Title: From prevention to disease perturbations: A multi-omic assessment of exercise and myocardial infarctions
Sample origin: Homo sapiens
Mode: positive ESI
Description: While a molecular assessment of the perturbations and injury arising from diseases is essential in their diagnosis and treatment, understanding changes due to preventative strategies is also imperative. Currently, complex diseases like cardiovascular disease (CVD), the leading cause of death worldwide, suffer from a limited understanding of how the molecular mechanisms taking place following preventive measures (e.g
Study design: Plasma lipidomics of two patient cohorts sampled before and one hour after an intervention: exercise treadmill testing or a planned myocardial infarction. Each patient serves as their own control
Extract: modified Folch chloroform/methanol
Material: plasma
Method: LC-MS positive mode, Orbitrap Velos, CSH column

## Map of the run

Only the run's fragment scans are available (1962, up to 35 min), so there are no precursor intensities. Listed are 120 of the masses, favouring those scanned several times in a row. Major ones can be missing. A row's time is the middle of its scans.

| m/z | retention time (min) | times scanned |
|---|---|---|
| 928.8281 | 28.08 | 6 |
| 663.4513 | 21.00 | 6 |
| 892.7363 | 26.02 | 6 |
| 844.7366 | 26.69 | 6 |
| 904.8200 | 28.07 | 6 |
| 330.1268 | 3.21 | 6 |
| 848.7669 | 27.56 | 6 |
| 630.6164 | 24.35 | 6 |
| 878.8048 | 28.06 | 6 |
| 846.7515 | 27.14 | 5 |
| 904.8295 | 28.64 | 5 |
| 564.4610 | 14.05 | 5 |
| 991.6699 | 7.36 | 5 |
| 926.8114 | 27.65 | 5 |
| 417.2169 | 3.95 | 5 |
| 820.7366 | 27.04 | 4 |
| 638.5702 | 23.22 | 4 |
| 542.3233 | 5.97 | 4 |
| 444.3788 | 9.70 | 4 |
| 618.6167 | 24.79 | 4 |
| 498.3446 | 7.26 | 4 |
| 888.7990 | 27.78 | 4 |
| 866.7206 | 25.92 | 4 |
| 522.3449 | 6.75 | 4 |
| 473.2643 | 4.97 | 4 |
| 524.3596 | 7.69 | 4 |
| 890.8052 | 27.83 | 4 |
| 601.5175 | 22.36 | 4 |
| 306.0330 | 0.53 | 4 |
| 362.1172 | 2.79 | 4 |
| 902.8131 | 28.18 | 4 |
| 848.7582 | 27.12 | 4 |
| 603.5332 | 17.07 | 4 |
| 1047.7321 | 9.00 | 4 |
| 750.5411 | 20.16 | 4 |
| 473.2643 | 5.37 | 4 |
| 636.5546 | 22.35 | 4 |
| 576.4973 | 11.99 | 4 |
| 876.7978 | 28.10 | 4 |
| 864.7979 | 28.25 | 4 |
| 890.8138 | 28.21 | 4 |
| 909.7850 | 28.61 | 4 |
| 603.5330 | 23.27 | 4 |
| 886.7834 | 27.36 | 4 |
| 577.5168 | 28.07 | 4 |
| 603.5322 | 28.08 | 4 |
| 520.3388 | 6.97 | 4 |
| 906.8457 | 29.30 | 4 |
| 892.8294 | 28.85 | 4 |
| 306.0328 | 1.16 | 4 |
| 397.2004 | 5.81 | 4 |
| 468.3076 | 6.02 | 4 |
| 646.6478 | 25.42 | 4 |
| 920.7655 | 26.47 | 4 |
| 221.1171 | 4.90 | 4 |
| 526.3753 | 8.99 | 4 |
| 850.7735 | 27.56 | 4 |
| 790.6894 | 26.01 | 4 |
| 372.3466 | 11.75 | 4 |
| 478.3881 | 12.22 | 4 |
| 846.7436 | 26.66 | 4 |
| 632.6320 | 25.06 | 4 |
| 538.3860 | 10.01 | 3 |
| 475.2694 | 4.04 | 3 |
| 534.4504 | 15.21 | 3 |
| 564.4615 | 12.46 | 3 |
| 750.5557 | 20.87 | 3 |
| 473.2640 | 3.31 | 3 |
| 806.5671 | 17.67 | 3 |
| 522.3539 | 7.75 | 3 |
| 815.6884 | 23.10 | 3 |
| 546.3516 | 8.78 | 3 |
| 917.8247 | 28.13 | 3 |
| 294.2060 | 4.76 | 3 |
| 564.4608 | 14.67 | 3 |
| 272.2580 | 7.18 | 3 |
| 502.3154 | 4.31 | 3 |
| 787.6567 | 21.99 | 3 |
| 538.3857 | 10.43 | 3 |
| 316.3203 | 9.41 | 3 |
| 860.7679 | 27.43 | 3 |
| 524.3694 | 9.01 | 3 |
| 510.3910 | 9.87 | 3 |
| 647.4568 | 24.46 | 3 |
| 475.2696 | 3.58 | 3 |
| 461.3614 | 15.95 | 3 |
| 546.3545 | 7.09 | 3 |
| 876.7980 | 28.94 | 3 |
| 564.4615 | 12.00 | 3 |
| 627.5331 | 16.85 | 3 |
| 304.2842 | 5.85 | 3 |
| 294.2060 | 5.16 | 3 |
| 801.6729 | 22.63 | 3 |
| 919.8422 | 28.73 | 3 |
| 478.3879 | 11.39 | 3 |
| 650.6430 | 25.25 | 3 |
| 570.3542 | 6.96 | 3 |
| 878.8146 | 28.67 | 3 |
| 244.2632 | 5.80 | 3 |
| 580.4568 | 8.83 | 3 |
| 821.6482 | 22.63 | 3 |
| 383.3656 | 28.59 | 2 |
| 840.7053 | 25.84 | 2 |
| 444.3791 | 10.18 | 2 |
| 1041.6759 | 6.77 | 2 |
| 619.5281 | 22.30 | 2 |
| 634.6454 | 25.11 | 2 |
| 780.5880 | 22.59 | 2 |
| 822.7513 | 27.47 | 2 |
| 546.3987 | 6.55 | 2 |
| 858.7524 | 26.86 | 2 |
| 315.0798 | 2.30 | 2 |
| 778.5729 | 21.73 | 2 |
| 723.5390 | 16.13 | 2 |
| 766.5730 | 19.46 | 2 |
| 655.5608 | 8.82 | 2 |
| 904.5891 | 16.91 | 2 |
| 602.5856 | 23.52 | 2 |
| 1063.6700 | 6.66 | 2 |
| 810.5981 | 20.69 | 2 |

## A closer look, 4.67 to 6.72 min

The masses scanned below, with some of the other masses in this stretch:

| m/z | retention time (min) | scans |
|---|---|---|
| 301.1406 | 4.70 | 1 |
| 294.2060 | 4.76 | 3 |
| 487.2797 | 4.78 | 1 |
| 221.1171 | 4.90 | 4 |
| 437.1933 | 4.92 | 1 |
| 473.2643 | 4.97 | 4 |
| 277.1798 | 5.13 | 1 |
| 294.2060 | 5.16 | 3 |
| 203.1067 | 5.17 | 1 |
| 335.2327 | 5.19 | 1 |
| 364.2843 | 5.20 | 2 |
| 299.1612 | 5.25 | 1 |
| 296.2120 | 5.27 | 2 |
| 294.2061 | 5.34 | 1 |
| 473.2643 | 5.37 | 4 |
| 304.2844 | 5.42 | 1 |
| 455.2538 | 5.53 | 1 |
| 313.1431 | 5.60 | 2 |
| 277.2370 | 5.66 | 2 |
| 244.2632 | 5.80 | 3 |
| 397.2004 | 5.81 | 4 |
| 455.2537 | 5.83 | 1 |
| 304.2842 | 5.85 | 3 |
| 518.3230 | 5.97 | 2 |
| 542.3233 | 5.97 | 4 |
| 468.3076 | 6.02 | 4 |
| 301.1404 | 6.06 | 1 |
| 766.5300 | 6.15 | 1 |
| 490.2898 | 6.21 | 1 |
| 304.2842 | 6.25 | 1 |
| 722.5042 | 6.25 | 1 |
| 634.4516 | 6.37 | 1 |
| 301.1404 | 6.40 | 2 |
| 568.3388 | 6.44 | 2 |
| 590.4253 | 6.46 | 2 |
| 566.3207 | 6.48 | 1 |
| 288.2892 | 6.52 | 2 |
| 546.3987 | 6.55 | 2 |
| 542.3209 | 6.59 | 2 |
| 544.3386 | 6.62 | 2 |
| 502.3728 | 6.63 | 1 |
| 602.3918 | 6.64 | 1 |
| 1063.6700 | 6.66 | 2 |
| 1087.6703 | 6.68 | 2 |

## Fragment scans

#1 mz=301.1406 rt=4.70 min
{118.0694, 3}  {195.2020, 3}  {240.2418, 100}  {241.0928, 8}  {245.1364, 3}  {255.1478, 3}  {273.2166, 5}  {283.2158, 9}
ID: Ion formula C16H22NaO4+; adduct and structure open. This ion alone may not settle the call. Much of the strong signal is not assigned to this ion.

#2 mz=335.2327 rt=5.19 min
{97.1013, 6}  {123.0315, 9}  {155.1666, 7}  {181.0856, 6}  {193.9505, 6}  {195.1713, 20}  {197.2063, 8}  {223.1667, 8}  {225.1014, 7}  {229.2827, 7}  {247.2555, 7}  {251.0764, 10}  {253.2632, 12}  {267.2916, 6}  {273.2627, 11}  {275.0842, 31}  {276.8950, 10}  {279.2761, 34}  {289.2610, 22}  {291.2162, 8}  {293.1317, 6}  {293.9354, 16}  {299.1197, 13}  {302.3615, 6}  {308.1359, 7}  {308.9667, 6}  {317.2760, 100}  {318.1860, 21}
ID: Ion formula probably C19H31N2O3+. This scan alone may not settle the call. Much of the strong signal is not assigned to this ion.

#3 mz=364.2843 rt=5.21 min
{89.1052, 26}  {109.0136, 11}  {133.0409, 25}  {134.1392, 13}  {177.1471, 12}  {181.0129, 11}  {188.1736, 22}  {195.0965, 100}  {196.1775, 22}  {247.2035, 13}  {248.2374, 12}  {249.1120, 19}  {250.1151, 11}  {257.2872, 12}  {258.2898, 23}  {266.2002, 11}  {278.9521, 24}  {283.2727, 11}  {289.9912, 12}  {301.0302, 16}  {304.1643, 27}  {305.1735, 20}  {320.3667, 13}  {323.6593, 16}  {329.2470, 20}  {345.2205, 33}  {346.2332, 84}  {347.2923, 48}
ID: Ion formula probably C22H38NO3+. This scan alone may not settle the call. Much of the strong signal is not assigned to this ion.

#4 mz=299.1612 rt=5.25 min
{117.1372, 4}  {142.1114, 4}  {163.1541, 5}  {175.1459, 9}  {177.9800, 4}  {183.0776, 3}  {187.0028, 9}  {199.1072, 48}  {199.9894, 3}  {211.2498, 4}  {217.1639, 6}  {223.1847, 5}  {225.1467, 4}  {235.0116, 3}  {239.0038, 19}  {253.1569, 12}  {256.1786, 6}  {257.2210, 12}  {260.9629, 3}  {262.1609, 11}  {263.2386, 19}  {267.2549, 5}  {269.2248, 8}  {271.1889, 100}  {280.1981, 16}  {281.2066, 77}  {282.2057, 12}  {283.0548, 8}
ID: Ion formula C17H24NaO3+; adduct and structure open. This ion alone may not settle the call. Much of the strong signal is not assigned to this ion.

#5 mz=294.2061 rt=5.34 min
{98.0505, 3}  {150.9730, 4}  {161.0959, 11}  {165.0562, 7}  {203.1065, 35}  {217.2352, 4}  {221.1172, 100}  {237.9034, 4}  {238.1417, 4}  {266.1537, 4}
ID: Ion formula probably C17H28NO3+. This ion alone may not settle the call. (p = 0.66).
Assigned peaks:
161.0959 C11H13O+ (loss of C6H15NO2)
221.1172 C13H17O3+ (loss of C4H11N)

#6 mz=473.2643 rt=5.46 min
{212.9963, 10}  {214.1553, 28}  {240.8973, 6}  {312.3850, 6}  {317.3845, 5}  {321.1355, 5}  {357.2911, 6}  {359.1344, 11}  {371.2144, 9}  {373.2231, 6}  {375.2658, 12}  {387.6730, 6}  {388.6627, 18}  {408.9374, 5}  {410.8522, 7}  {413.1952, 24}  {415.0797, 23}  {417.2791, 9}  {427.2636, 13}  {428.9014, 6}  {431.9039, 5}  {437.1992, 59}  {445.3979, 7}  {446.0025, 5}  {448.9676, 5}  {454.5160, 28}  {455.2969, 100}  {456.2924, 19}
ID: Ion formula probably C26H37N2O6+. This scan alone may not settle the call. Much of the strong signal is not assigned to this ion.

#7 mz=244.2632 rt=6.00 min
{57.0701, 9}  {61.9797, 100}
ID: Ion formula probably C15H34NO+. Much of the strong signal is not assigned to this ion.

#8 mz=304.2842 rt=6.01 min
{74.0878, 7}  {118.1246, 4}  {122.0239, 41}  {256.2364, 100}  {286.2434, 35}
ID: Ion formula probably C17H38NO3+. This scan alone may not settle the call. Much of the strong signal is not assigned to this ion.

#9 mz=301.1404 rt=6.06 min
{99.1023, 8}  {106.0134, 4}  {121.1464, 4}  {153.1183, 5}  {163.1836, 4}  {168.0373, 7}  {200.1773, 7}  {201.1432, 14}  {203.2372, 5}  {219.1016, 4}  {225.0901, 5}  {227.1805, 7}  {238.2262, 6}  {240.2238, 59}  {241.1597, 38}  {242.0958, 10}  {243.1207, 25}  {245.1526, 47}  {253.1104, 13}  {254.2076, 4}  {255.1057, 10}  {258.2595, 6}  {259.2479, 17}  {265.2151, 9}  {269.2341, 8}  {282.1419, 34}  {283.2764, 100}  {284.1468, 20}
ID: Ion formula probably C16H22NaO4+.

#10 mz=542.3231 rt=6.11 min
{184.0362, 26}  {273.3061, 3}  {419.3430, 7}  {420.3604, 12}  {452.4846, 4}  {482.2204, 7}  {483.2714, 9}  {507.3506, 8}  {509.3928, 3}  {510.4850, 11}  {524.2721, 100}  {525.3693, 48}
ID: Ion formula C28H49NO7P+; adduct and structure open. This scan alone may not settle the call. Much of the strong signal is not assigned to this ion.

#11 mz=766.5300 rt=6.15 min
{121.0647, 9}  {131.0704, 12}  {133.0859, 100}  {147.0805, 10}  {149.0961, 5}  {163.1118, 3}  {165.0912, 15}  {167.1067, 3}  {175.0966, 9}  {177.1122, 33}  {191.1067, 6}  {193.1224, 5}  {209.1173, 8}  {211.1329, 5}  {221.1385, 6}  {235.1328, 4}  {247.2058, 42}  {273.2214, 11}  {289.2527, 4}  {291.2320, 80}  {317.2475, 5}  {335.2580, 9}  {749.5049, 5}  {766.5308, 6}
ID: [M+NH4]+ of C39H72O13; a weak lead is CCCCCCCCCc1ccc(OCCOCCOCCOCCOCCOCCOCCOCCOCCOCCOCCOCCO)cc1 or something close to it. (p = 0.53). Likely class: Phenol ethers.
Assigned peaks:
121.0647 C8H9O+
131.0704 C6H11O3+
133.0859 C6H13O3+
147.0805 C10H11O+
149.0961 C10H13O+
165.0912 C10H13O2+
175.0966 C8H15O4+
177.1122 C8H17O4+
191.1067 C12H15O2+
193.1224 C12H17O2+
209.1173 C12H17O3+
211.1329 C12H19O3+
221.1385 C10H21O5+
247.2058 C17H27O+
273.2214 C19H29O+
289.2527 C20H33O+
291.2320 C19H31O2+
317.2475 C21H33O2+
335.2580 C21H35O3+
749.5049 C39H73O13+ (loss of NH3)
766.5308 C39H76NO13+ (precursor)
Chance of each structure for C39H72O13 [M+NH4]+:
CCCCCCCCCc1ccc(OCCOCCOCCOCCOCCOCCOCCOCCOCCOCCOCCOCCO)cc1, p=36%
CCC(C)CCC(CC)c1ccc(OCCOCCOCCOCCOCCOCCOCCOCCOCCOCCOCCOCCO)cc1, p=4%
CCCCCCC(C)(C)c1ccc(OCCOCCOCCOCCOCCOCCOCCOCCOCCOCCOCCOCCO)cc1, p=3%
none of these, p=57%

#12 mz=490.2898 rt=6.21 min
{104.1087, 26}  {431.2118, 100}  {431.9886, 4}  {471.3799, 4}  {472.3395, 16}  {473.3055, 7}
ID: Tentatively the lipid LPC 14:0 (C22H46NO7P, [M+Na]+). Much of the strong signal is not assigned to this ion.

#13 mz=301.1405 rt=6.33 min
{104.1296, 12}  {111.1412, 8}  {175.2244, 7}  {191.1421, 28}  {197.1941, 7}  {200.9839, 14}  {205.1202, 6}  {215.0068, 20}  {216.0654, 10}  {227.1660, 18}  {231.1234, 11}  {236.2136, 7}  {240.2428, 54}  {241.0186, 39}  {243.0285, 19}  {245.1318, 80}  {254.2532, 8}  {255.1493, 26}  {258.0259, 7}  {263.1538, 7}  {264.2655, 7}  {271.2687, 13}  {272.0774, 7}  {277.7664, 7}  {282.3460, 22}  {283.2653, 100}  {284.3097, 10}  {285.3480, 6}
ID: Ion formula probably C16H22NaO4+. This ion alone may not settle the call.

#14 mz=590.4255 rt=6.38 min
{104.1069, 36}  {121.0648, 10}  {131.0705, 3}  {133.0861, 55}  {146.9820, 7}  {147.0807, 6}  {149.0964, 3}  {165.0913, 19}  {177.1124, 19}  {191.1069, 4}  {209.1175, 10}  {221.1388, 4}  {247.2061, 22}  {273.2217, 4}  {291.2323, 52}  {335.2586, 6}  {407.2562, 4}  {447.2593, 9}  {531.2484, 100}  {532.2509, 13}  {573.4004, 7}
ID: Ion formula C31H60NO9+; adduct and structure open. (p = 0.98). Likely class: Phenol ethers.
Assigned peaks:
121.0648 C8H9O+
147.0807 C10H11O+
165.0913 C10H13O2+
209.1175 C12H17O3+
247.2061 C17H27O+
273.2217 C19H29O+
291.2323 C19H31O2+
447.2593 C22H39O9+ (loss of C9H21N)
573.4004 C31H57O9+ (loss of NH3)

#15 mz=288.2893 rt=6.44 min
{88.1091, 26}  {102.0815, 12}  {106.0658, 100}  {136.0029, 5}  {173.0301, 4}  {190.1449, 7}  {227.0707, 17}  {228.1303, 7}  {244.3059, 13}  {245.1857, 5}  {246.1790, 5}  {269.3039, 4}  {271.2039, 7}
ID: Ion formula probably C17H38NO2+.

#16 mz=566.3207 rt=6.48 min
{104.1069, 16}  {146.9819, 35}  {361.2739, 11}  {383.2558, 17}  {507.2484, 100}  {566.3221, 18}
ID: Probably LPC 20:4, C28H50NO7P, as [M+Na]+. (p = 0.87).
Assigned peaks:
104.1069 C5H14NO+
146.9819 C2H5NaO4P+
361.2739 C23H37O3+
507.2484 C25H41NaO7P+ (loss of C3H9N)
566.3221 C28H50NNaO7P+ (precursor)

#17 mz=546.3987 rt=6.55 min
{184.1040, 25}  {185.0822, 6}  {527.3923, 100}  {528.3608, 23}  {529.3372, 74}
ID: Ion formula C29H56NO8+; adduct and structure open. This scan alone may not settle the call. Much of the strong signal is not assigned to this ion.

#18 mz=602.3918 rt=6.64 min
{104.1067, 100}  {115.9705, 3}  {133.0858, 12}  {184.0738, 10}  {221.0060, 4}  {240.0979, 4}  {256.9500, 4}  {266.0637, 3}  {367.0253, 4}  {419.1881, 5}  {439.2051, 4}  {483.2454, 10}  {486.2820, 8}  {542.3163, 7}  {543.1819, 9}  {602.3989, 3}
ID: Small ions: 133.0858 C6H13O3+, 104.1067 C5H14NO+.

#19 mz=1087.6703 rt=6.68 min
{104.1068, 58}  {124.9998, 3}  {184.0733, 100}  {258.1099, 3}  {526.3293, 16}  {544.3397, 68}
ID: Ion formula probably C56H101N2O14P2+. (p = 0.59).
Assigned peaks:
104.1068 C5H14NO+
184.0733 C5H15NO4P+

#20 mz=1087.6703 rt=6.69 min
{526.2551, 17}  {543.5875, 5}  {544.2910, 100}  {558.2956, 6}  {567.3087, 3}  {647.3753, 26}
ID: Ion formula C56H101N2O14P2+; adduct and structure open. This scan alone may not settle the call. Much of the strong signal is not assigned to this ion.

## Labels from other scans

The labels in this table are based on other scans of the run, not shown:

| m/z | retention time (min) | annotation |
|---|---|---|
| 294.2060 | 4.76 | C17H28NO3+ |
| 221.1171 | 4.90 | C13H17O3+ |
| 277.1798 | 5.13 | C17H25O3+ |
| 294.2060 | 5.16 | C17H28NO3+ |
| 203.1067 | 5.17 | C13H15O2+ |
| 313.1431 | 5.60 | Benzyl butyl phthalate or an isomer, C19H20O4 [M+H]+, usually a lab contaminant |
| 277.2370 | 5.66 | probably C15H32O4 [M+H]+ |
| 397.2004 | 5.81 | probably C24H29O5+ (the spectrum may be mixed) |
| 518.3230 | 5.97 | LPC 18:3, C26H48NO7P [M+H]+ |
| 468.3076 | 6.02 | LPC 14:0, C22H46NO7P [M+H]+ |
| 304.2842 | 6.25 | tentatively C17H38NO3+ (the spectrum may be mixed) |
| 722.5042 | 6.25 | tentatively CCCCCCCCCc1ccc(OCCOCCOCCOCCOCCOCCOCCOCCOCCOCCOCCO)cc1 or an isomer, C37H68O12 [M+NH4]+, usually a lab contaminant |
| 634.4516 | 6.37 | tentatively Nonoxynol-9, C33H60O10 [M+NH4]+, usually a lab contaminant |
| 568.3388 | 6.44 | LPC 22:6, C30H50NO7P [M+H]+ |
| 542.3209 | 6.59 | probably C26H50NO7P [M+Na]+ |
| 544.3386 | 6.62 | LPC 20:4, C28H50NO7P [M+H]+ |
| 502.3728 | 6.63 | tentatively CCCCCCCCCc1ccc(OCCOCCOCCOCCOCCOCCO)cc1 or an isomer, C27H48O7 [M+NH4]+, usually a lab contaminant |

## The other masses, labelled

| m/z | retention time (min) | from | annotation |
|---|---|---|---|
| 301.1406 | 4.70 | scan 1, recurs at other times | probably C16H22NaO4+ (the spectrum may be mixed) (perhaps background, or a peak's tail) |
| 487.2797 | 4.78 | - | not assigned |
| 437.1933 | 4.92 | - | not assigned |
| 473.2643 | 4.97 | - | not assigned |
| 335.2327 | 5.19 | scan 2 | tentatively C19H31N2O3+ (the spectrum may be mixed) |
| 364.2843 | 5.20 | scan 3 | tentatively C22H38NO3+ (the spectrum may be mixed) |
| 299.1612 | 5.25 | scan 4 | probably C17H24NaO3+ (the spectrum may be mixed) |
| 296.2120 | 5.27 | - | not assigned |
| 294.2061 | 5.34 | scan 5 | tentatively C17H28NO3+ |
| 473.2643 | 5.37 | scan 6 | tentatively C26H37N2O6+ (the spectrum may be mixed) |
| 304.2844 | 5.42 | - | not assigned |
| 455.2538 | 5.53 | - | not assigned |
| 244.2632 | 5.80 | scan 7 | tentatively C15H34NO+ (the spectrum may be mixed) |
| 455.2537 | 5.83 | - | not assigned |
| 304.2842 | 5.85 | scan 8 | tentatively C17H38NO3+ (the spectrum may be mixed) |
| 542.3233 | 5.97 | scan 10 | probably C28H49NO7P+ (the spectrum may be mixed) |
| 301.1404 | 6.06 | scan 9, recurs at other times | tentatively C16H22NaO4+ (perhaps background, or a peak's tail) |
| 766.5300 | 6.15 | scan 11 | tentatively CCCCCCCCCc1ccc(OCCOCCOCCOCCOCCOCCOCCOCCOCCOCCOCCOCCO)cc1 or an isomer, C39H72O13 [M+NH4]+, usually a lab contaminant |
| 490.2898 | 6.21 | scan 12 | tentatively LPC 14:0, C22H46NO7P [M+Na]+ (the spectrum may be mixed) |
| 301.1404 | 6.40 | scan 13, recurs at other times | tentatively C16H22NaO4+ (perhaps background, or a peak's tail) |
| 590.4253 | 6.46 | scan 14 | C31H60NO9+, in a PEG-type series, so probably a contaminant |
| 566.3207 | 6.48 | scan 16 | likely LPC 20:4, C28H50NO7P [M+Na]+ |
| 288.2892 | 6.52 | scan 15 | tentatively C17H38NO2+ |
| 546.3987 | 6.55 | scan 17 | probably C29H56NO8+ (the spectrum may be mixed), in a PEG-type series, so probably a contaminant |
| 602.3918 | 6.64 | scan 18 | not assigned |
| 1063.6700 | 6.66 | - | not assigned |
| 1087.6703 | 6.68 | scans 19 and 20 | tentatively C56H101N2O14P2+ |